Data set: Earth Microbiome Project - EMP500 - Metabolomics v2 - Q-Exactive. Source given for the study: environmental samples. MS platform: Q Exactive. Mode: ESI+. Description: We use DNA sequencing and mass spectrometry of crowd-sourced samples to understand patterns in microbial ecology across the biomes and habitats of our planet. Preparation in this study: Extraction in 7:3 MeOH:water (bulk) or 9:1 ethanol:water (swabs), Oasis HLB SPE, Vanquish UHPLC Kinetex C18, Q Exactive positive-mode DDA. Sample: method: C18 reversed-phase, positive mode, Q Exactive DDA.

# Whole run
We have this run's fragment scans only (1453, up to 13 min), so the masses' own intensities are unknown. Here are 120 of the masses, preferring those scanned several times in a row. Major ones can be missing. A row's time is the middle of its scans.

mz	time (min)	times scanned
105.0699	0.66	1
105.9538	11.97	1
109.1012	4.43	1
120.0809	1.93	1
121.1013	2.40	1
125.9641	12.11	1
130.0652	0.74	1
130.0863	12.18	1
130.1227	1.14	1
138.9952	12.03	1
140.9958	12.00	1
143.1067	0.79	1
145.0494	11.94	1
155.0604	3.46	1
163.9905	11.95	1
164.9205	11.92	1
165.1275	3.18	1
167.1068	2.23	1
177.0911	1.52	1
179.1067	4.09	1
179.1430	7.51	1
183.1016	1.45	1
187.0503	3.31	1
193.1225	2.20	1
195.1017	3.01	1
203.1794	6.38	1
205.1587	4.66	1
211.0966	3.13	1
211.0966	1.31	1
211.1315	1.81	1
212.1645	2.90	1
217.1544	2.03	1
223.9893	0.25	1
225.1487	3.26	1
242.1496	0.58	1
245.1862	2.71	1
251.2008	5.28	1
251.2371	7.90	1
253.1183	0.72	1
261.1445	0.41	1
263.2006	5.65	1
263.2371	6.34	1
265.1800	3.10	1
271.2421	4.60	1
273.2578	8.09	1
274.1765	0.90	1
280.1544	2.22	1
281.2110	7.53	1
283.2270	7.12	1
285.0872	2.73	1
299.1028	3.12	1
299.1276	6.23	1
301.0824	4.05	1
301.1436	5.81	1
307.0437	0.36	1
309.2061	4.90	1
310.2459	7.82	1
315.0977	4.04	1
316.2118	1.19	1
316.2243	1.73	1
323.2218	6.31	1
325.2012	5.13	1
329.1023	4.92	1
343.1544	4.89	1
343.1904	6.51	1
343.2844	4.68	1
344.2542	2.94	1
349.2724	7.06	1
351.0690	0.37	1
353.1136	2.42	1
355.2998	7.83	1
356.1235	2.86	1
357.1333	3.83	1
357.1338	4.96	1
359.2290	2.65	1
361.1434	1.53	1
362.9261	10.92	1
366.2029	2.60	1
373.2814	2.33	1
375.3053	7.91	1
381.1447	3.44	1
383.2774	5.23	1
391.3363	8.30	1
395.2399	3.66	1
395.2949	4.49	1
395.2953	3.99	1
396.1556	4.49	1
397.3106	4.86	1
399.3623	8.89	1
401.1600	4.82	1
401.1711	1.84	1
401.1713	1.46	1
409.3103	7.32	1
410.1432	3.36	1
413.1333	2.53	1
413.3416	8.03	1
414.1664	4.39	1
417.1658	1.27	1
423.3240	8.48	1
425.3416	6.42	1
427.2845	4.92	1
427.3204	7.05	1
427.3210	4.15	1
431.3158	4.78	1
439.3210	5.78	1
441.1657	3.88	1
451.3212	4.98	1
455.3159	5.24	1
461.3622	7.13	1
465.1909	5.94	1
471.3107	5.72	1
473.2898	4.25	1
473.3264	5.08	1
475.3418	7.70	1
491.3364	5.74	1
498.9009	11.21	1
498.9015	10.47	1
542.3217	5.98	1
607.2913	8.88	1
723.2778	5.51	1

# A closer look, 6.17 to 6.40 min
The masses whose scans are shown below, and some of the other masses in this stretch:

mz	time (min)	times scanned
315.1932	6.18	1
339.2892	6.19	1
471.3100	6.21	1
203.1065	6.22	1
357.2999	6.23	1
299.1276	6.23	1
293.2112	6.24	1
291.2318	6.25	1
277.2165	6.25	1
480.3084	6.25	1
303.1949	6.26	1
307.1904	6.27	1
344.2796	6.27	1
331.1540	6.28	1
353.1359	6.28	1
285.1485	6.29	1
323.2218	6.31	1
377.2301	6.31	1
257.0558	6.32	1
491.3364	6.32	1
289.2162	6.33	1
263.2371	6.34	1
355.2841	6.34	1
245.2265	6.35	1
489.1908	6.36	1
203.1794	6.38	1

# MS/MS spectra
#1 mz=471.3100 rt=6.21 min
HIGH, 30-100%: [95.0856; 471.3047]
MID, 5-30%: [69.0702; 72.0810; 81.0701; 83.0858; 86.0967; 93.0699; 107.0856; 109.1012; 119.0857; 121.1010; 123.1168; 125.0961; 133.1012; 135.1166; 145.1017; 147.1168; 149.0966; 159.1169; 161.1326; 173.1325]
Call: By mass alone: 173.1325 C13H17+, 161.1326 C12H17+, 159.1169 C12H15+, 149.0966 C10H13O+, 125.0961 C8H13O+, 123.1168 C9H15+, 119.0857 C9H11+, 109.1012 C8H13+, 107.0856 C8H11+, 95.0856 C7H11+, 93.0699 C7H9+, 86.0967 C5H12N+, 83.0858 C6H11+, 81.0701 C6H9+, 72.0810 C4H10N+, 69.0702 C5H9+. No formula scored well. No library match.

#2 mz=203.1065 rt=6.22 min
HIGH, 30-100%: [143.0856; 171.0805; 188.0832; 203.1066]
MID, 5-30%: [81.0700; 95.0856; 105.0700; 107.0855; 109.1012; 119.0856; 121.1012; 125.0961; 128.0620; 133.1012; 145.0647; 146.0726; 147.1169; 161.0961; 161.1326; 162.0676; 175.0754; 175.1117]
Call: The ion is C13H15O2+. Estimated probability 1.00.
Annotated peaks:
203.1066 precursor
188.0832 C12H12O2+•
175.1117 C12H15O+ (loss of CO)
175.0754 C11H11O2+ (loss of C2H4)
171.0805 C12H11O+ (loss of CH4O)
162.0676 C10H10O2+•
161.0961 C11H13O+ (loss of C2H2O)
146.0726 C10H10O+•
145.0647 C10H9O+ (loss of C3H6O)
143.0856 C11H11+ (loss of C2H4O2)
128.0620 C10H8+•
119.0856 C9H11+ (loss of C4H4O2)
107.0855 C8H11+ (loss of C5H4O2)
105.0700 C8H9+ (loss of C5H6O2)
95.0856 C7H11+
81.0700 C6H9+

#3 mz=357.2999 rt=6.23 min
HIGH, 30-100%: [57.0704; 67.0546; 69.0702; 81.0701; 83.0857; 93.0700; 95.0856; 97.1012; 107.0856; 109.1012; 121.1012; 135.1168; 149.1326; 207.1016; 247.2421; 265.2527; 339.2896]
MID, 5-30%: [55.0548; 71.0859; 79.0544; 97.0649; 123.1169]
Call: Lipid MG 18:1 (C21H40O4, [M+H]+); chains and positions are not fixed. Estimated probability 0.96.
Annotated peaks:
339.2896 C21H39O3+ (loss of H2O)
265.2527 C18H33O+ (loss of C3H8O3)
247.2421 C18H31+
149.1326 C11H17+
123.1169 C9H15+
109.1012 C8H13+
107.0856 C8H11+
97.1012 C7H13+
97.0649 C6H9O+
95.0856 C7H11+
93.0700 C7H9+
83.0857 C6H11+
81.0701 C6H9+
79.0544 C6H7+
71.0859 C5H11+
69.0702 C5H9+
67.0546 C5H7+
57.0704 C4H9+
55.0548 C4H7+

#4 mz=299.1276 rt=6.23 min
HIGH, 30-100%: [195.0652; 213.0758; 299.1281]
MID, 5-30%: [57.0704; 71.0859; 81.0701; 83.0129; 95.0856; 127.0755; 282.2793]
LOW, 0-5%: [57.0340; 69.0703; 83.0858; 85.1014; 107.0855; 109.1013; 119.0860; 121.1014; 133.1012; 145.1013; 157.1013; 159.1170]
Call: Ion C18H19O4+, likely [M+H]+ of C18H18O4; structure open. Estimated probability 0.89.
Structure candidates for C18H18O4 [M+H]+, most likely first:
0.11 CC1=C(O)C(C)(C)C2=C(C(=O)CC(c3ccccc3)O2)C1=O
0.10 CC1=C(O)C(C)(C)C(=O)C2=C1OC(c1ccccc1)CC2=O
0.07 CC1C(=O)C(C(=O)C=Cc2ccccc2)C(=O)C(C)(C)C1=O
0.72 none of these
Annotated peaks:
299.1281 precursor
195.0652 C10H11O4+
159.1170 C12H15+
127.0755 C7H11O2+
109.1013 C8H13+
95.0856 C7H11+
85.1014 C6H13+
83.0858 C6H11+
83.0129 C4H3O2+
81.0701 C6H9+
71.0859 C5H11+
69.0703 C5H9+
57.0704 C4H9+
57.0340 C3H5O+

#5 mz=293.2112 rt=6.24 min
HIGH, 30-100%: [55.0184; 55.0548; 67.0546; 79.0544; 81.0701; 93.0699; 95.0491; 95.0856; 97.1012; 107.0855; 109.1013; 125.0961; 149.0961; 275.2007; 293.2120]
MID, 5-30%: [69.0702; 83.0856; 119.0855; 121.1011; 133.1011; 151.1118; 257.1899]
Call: The ion is C18H29O3+. Estimated probability 1.00.
Annotated peaks:
293.2120 precursor
275.2007 C18H27O2+ (loss of H2O)
257.1899 C18H25O+ (loss of 2 H2O)
151.1118 C10H15O+
149.0961 C10H13O+
125.0961 C8H13O+
119.0855 C9H11+
109.1013 C8H13+
107.0855 C8H11+
97.1012 C7H13+
95.0856 C7H11+
95.0491 C6H7O+
93.0699 C7H9+
83.0856 C6H11+
81.0701 C6H9+
79.0544 C6H7+
69.0702 C5H9+
67.0546 C5H7+
55.0548 C4H7+
55.0184 C3H3O+

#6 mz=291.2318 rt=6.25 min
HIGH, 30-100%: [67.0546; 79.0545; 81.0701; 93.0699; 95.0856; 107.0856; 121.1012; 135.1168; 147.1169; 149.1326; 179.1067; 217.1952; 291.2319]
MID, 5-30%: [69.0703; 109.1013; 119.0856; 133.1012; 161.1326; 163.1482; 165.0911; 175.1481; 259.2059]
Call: The ion is C19H31O2+. Estimated probability 1.00. Likely class: Fatty Acyls.
Annotated peaks:
291.2319 precursor
259.2059 C18H27O+ (loss of CH4O)
217.1952 C16H25+ (loss of C3H6O2)
179.1067 C11H15O2+
175.1481 C13H19+
165.0911 C10H13O2+
163.1482 C12H19+
161.1326 C12H17+
149.1326 C11H17+
119.0856 C9H11+
109.1013 C8H13+
107.0856 C8H11+
95.0856 C7H11+
93.0699 C7H9+
81.0701 C6H9+
79.0545 C6H7+
69.0703 C5H9+
67.0546 C5H7+

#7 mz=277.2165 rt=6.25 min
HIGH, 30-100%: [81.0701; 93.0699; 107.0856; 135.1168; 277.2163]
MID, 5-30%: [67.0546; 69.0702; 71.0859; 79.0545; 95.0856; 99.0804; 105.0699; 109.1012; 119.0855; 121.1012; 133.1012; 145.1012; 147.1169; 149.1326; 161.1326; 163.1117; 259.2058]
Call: The ion is C18H29O2+. Estimated probability 1.00.
Annotated peaks:
277.2163 precursor
259.2058 C18H27O+ (loss of H2O)
163.1117 C11H15O+
161.1326 C12H17+
149.1326 C11H17+
119.0855 C9H11+
109.1012 C8H13+
107.0856 C8H11+
105.0699 C8H9+
99.0804 C6H11O+
95.0856 C7H11+
93.0699 C7H9+
81.0701 C6H9+
79.0545 C6H7+
71.0859 C5H11+
69.0702 C5H9+
67.0546 C5H7+

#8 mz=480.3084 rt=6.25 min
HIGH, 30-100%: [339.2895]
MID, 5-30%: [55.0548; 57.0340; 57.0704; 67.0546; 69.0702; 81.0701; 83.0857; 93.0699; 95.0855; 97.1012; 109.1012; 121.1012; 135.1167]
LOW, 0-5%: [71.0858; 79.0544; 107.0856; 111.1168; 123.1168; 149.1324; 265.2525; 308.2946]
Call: Fragments are those of a lysophosphatidylethanolamine. Mass fits LPE 18:1, C23H46NO7P, as [M+H]+.
Annotated peaks:
339.2895 C21H39O3+
111.1168 C8H15+
109.1012 C8H13+
107.0856 C8H11+
97.1012 C7H13+
95.0855 C7H11+
93.0699 C7H9+
83.0857 C6H11+
81.0701 C6H9+
69.0702 C5H9+
67.0546 C5H7+
57.0704 C4H9+
57.0340 C3H5O+
55.0548 C4H7+

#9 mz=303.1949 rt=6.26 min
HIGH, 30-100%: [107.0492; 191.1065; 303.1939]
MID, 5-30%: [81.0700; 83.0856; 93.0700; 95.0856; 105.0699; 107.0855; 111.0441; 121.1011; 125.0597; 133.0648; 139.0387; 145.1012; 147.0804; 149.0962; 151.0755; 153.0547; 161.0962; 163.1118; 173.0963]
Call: Best ion formula, uncertain: C19H27O3+. Estimated probability 0.84.
Annotated peaks:
303.1939 precursor
191.1065 C12H15O2+
173.0963 C12H13O+
163.1118 C11H15O+
161.0962 C11H13O+
153.0547 C8H9O3+
151.0755 C9H11O2+
149.0962 C10H13O+
147.0804 C10H11O+
139.0387 C7H7O3+
133.0648 C9H9O+
125.0597 C7H9O2+
111.0441 C6H7O2+
107.0855 C8H11+
107.0492 C7H7O+
105.0699 C8H9+
95.0856 C7H11+
93.0700 C7H9+
83.0856 C6H11+
81.0700 C6H9+

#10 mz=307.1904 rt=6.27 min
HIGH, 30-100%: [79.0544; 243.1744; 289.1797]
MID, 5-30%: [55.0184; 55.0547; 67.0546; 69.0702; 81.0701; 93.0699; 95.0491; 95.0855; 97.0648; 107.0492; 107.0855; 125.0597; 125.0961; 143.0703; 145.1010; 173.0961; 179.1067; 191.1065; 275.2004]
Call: Tentatively the lipid FA 18:5;O2 (C18H26O4, [M+H]+). Estimated probability 0.51.
Annotated peaks:
289.1797 C18H25O3+ (loss of H2O)
243.1744 C17H23O+ (loss of CH2O2 + H2O)
191.1065 C12H15O2+
179.1067 C11H15O2+
173.0961 C12H13O+
143.0703 C7H11O3+
125.0961 C8H13O+
125.0597 C7H9O2+
107.0855 C8H11+
107.0492 C7H7O+
97.0648 C6H9O+
95.0855 C7H11+
95.0491 C6H7O+
93.0699 C7H9+
81.0701 C6H9+
79.0544 C6H7+
69.0702 C5H9+
67.0546 C5H7+
55.0547 C4H7+
55.0184 C3H3O+

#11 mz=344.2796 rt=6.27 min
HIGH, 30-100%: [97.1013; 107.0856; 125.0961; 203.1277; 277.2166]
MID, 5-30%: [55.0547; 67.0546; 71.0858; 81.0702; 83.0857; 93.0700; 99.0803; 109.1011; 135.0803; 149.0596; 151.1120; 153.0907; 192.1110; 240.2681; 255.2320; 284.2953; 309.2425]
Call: The ion is C19H38NO4+. Estimated probability 0.97. Likely class: Fatty Acyls.
Annotated peaks:
309.2425 C19H33O3+ (loss of H2O + NH3)
277.2166 C18H29O2+
255.2320 C16H31O2+ (loss of C3H7NO2)
240.2681 C16H34N+
203.1277 C10H19O4+
153.0907 C9H13O2+
151.1120 C10H15O+
149.0596 C9H9O2+
135.0803 C9H11O+
125.0961 C8H13O+
109.1011 C8H13+
107.0856 C8H11+
99.0803 C6H11O+
97.1013 C7H13+
93.0700 C7H9+
83.0857 C6H11+
81.0702 C6H9+
71.0858 C5H11+
67.0546 C5H7+
55.0547 C4H7+

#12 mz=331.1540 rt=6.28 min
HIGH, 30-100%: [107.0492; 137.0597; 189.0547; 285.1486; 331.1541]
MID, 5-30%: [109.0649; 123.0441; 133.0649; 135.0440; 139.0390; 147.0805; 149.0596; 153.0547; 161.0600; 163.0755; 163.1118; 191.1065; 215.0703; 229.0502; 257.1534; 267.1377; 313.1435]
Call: The ion is C19H23O5+. Estimated probability 1.00.
Annotated peaks:
331.1541 precursor
313.1435 C19H21O4+ (loss of H2O)
285.1486 C18H21O3+ (loss of CH2O2)
267.1377 C18H19O2+ (loss of CH2O2 + H2O)
257.1534 C17H21O2+ (loss of C2H2O3)
229.0502 C13H9O4+
215.0703 C13H11O3+
191.1065 C12H15O2+
189.0547 C11H9O3+
163.1118 C11H15O+
163.0755 C10H11O2+
161.0600 C10H9O2+
153.0547 C8H9O3+
149.0596 C9H9O2+
147.0805 C10H11O+
139.0390 C7H7O3+
137.0597 C8H9O2+
135.0440 C8H7O2+
133.0649 C9H9O+
123.0441 C7H7O2+
109.0649 C7H9O+
107.0492 C7H7O+

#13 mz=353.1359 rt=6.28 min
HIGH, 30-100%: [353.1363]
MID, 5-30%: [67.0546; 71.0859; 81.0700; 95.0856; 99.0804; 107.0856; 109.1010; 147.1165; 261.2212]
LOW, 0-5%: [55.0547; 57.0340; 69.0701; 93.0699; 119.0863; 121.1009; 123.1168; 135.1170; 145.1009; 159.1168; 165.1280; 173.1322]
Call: The ion is C19H22NaO5+. Another ion of the same compound would help confirm this. Estimated probability 0.98.
Annotated peaks:
353.1363 precursor
173.1322 C13H17+
165.1280 C11H17O+
159.1168 C12H15+
123.1168 C9H15+
119.0863 C9H11+
109.1010 C8H13+
107.0856 C8H11+
99.0804 C6H11O+
95.0856 C7H11+
93.0699 C7H9+
81.0700 C6H9+
71.0859 C5H11+
69.0701 C5H9+
67.0546 C5H7+
57.0340 C3H5O+
55.0547 C4H7+

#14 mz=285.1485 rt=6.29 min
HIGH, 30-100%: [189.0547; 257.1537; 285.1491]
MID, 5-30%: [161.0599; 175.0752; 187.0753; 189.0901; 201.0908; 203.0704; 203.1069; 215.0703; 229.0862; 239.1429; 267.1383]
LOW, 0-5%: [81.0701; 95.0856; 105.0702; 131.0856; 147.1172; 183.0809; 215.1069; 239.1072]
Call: The ion is C18H21O3+. Estimated probability 1.00.
Annotated peaks:
285.1491 precursor
267.1383 C18H19O2+ (loss of H2O)
257.1537 C17H21O2+ (loss of CO)
239.1429 C17H19O+ (loss of CH2O2)
229.0862 C14H13O3+ (loss of C4H8)
215.0703 C13H11O3+ (loss of C5H10)
203.1069 C13H15O2+ (loss of C5H6O)
203.0704 C12H11O3+ (loss of C6H10)
201.0908 C13H13O2+ (loss of C5H8O)
189.0901 C12H13O2+ (loss of C6H8O)
189.0547 C11H9O3+ (loss of C7H12)
187.0753 C12H11O2+ (loss of C6H10O)
175.0752 C11H11O2+
161.0599 C10H9O2+
81.0701 C6H9+

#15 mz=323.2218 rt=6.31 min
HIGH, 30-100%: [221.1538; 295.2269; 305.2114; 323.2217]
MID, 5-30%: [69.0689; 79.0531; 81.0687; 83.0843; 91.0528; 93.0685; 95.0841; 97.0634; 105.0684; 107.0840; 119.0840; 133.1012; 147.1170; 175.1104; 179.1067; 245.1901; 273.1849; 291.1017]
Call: The ion is C19H31O4+. A better scan would help confirm this. Estimated probability 0.96.
Annotated peaks:
323.2217 precursor
305.2114 C19H29O3+ (loss of H2O)
295.2269 C18H31O3+ (loss of CO)
273.1849 C18H25O2+
245.1901 C17H25O+ (loss of C2H6O3)
221.1538 C14H21O2+
179.1067 C11H15O2+
69.0689 C5H9+

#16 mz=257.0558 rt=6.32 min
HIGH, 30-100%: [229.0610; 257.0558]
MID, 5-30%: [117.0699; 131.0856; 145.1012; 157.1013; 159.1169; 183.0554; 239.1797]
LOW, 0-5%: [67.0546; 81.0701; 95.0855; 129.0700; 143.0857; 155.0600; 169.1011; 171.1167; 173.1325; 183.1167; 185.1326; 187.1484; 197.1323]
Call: Ion C13H9N2O4+, likely [M+H]+ of C13H8N2O4; structure open. Estimated probability 0.97.
Annotated peaks:
257.0558 precursor
229.0610 C12H9N2O3+ (loss of CO)
183.0554 C11H7N2O+ (loss of C2H2O3)

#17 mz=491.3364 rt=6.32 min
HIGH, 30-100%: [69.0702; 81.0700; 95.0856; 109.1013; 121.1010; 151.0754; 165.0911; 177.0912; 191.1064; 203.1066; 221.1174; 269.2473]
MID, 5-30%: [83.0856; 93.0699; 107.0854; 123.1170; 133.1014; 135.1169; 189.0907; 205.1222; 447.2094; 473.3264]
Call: Best ion formula, uncertain: C29H47O6+. Estimated probability 0.80.
Annotated peaks:
473.3264 C29H45O5+ (loss of H2O)
269.2473 C17H33O2+
221.1174 C13H17O3+
205.1222 C13H17O2+
203.1066 C13H15O2+
191.1064 C12H15O2+
189.0907 C12H13O2+
177.0912 C11H13O2+
165.0911 C10H13O2+
151.0754 C9H11O2+
123.1170 C9H15+
109.1013 C8H13+
107.0854 C8H11+
95.0856 C7H11+
93.0699 C7H9+
83.0856 C6H11+
81.0700 C6H9+
69.0702 C5H9+

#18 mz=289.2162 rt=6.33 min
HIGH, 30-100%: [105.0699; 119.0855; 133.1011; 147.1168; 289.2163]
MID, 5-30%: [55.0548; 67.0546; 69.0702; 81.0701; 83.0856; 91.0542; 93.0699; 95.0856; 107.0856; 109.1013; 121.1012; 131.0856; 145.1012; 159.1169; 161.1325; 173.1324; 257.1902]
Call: The ion is C19H29O2+. Estimated probability 1.00.
Annotated peaks:
289.2163 precursor
257.1902 C18H25O+ (loss of CH4O)
173.1324 C13H17+
161.1325 C12H17+
159.1169 C12H15+
131.0856 C10H11+
119.0855 C9H11+
109.1013 C8H13+
107.0856 C8H11+
105.0699 C8H9+
95.0856 C7H11+
93.0699 C7H9+
91.0542 C7H7+
83.0856 C6H11+
81.0701 C6H9+
69.0702 C5H9+
67.0546 C5H7+
55.0548 C4H7+

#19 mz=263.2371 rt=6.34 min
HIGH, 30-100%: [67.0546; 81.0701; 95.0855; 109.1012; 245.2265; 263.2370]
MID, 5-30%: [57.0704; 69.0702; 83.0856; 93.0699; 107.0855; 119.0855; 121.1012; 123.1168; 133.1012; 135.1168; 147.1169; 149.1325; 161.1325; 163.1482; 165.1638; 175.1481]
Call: The ion is C18H31O+. Estimated probability 1.00. Likely class: Fatty Acyls.
Annotated peaks:
263.2370 precursor
245.2265 C18H29+ (loss of H2O)
175.1481 C13H19+ (loss of C5H12O)
165.1638 C12H21+ (loss of C6H10O)
163.1482 C12H19+
161.1325 C12H17+
149.1325 C11H17+
123.1168 C9H15+
119.0855 C9H11+
109.1012 C8H13+
107.0855 C8H11+
95.0855 C7H11+
93.0699 C7H9+
83.0856 C6H11+
81.0701 C6H9+
69.0702 C5H9+
67.0546 C5H7+
57.0704 C4H9+

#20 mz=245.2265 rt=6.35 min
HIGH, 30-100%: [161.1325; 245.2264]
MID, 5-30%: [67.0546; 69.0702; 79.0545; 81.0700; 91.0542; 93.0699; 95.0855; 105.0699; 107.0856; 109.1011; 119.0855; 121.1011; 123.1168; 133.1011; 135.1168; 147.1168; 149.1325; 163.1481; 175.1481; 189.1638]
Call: The ion is C18H29+. Estimated probability 1.00.
Annotated peaks:
245.2264 precursor
189.1638 C14H21+ (loss of C4H8)
175.1481 C13H19+ (loss of C5H10)
163.1481 C12H19+ (loss of C6H10)
161.1325 C12H17+ (loss of C6H12)
149.1325 C11H17+ (loss of C7H12)
123.1168 C9H15+
119.0855 C9H11+
109.1011 C8H13+
107.0856 C8H11+
105.0699 C8H9+
95.0855 C7H11+
93.0699 C7H9+
91.0542 C7H7+
81.0700 C6H9+
79.0545 C6H7+
69.0702 C5H9+
67.0546 C5H7+

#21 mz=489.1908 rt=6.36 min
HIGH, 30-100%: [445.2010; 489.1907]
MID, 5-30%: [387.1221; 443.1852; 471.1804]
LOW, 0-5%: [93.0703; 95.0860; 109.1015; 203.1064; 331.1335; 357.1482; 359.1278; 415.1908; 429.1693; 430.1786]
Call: Best ion formula, uncertain: C29H29O7+. Estimated probability 0.82.
Annotated peaks:
489.1907 precursor
471.1804 C29H27O6+ (loss of H2O)
445.2010 C28H29O5+ (loss of CO2)
443.1852 C28H27O5+ (loss of CH2O2)
415.1908 C27H27O4+ (loss of C2H2O3)
387.1221 C24H19O5+

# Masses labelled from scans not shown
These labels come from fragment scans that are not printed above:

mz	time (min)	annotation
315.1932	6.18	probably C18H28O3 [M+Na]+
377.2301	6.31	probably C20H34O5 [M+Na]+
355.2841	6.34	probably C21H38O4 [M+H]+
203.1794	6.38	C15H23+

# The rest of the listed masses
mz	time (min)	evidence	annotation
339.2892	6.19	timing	probably [M+H-H2O]+ of the molecule that gives 357.2999 (MG 18:1)
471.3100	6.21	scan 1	unassigned
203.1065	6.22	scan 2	C13H15O2+
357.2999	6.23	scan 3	MG 18:1, C21H40O4 [M+H]+
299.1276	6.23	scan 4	probably C18H18O4 [M+H]+
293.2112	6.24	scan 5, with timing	probably [M+H]+ of the molecule that gives 315.1932 (C18H28O3)
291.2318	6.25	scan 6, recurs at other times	C19H31O2+ (perhaps background, or a peak's tail)
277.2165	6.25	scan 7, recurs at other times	C18H29O2+ (perhaps background, or a peak's tail)
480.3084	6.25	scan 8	LPE 18:1, C23H46NO7P [M+H]+
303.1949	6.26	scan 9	tentatively C19H27O3+
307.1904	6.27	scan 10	tentatively FA 18:5;O2, C18H26O4 [M+H]+
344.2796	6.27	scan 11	C19H38NO4+
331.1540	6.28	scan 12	C19H23O5+
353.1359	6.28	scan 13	probably C19H22NaO5+
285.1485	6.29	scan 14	C18H21O3+
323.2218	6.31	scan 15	probably C19H31O4+
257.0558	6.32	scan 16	probably C13H8N2O4 [M+H]+
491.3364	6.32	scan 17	tentatively C29H47O6+
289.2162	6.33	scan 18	C19H29O2+
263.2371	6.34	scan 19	C18H31O+
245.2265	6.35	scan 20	C18H29+
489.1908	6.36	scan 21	tentatively C29H29O7+

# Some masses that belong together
- At 6.18 min, 2 masses probably come from one molecule, C18H28O3: 315.1932 [M+Na]+ and 293.2112 [M+H]+.
- At 6.23 min, 2 masses probably come from one molecule, MG 18:1 (C21H40O4): 357.2999 [M+H]+ and 339.2892 [M+H-H2O]+.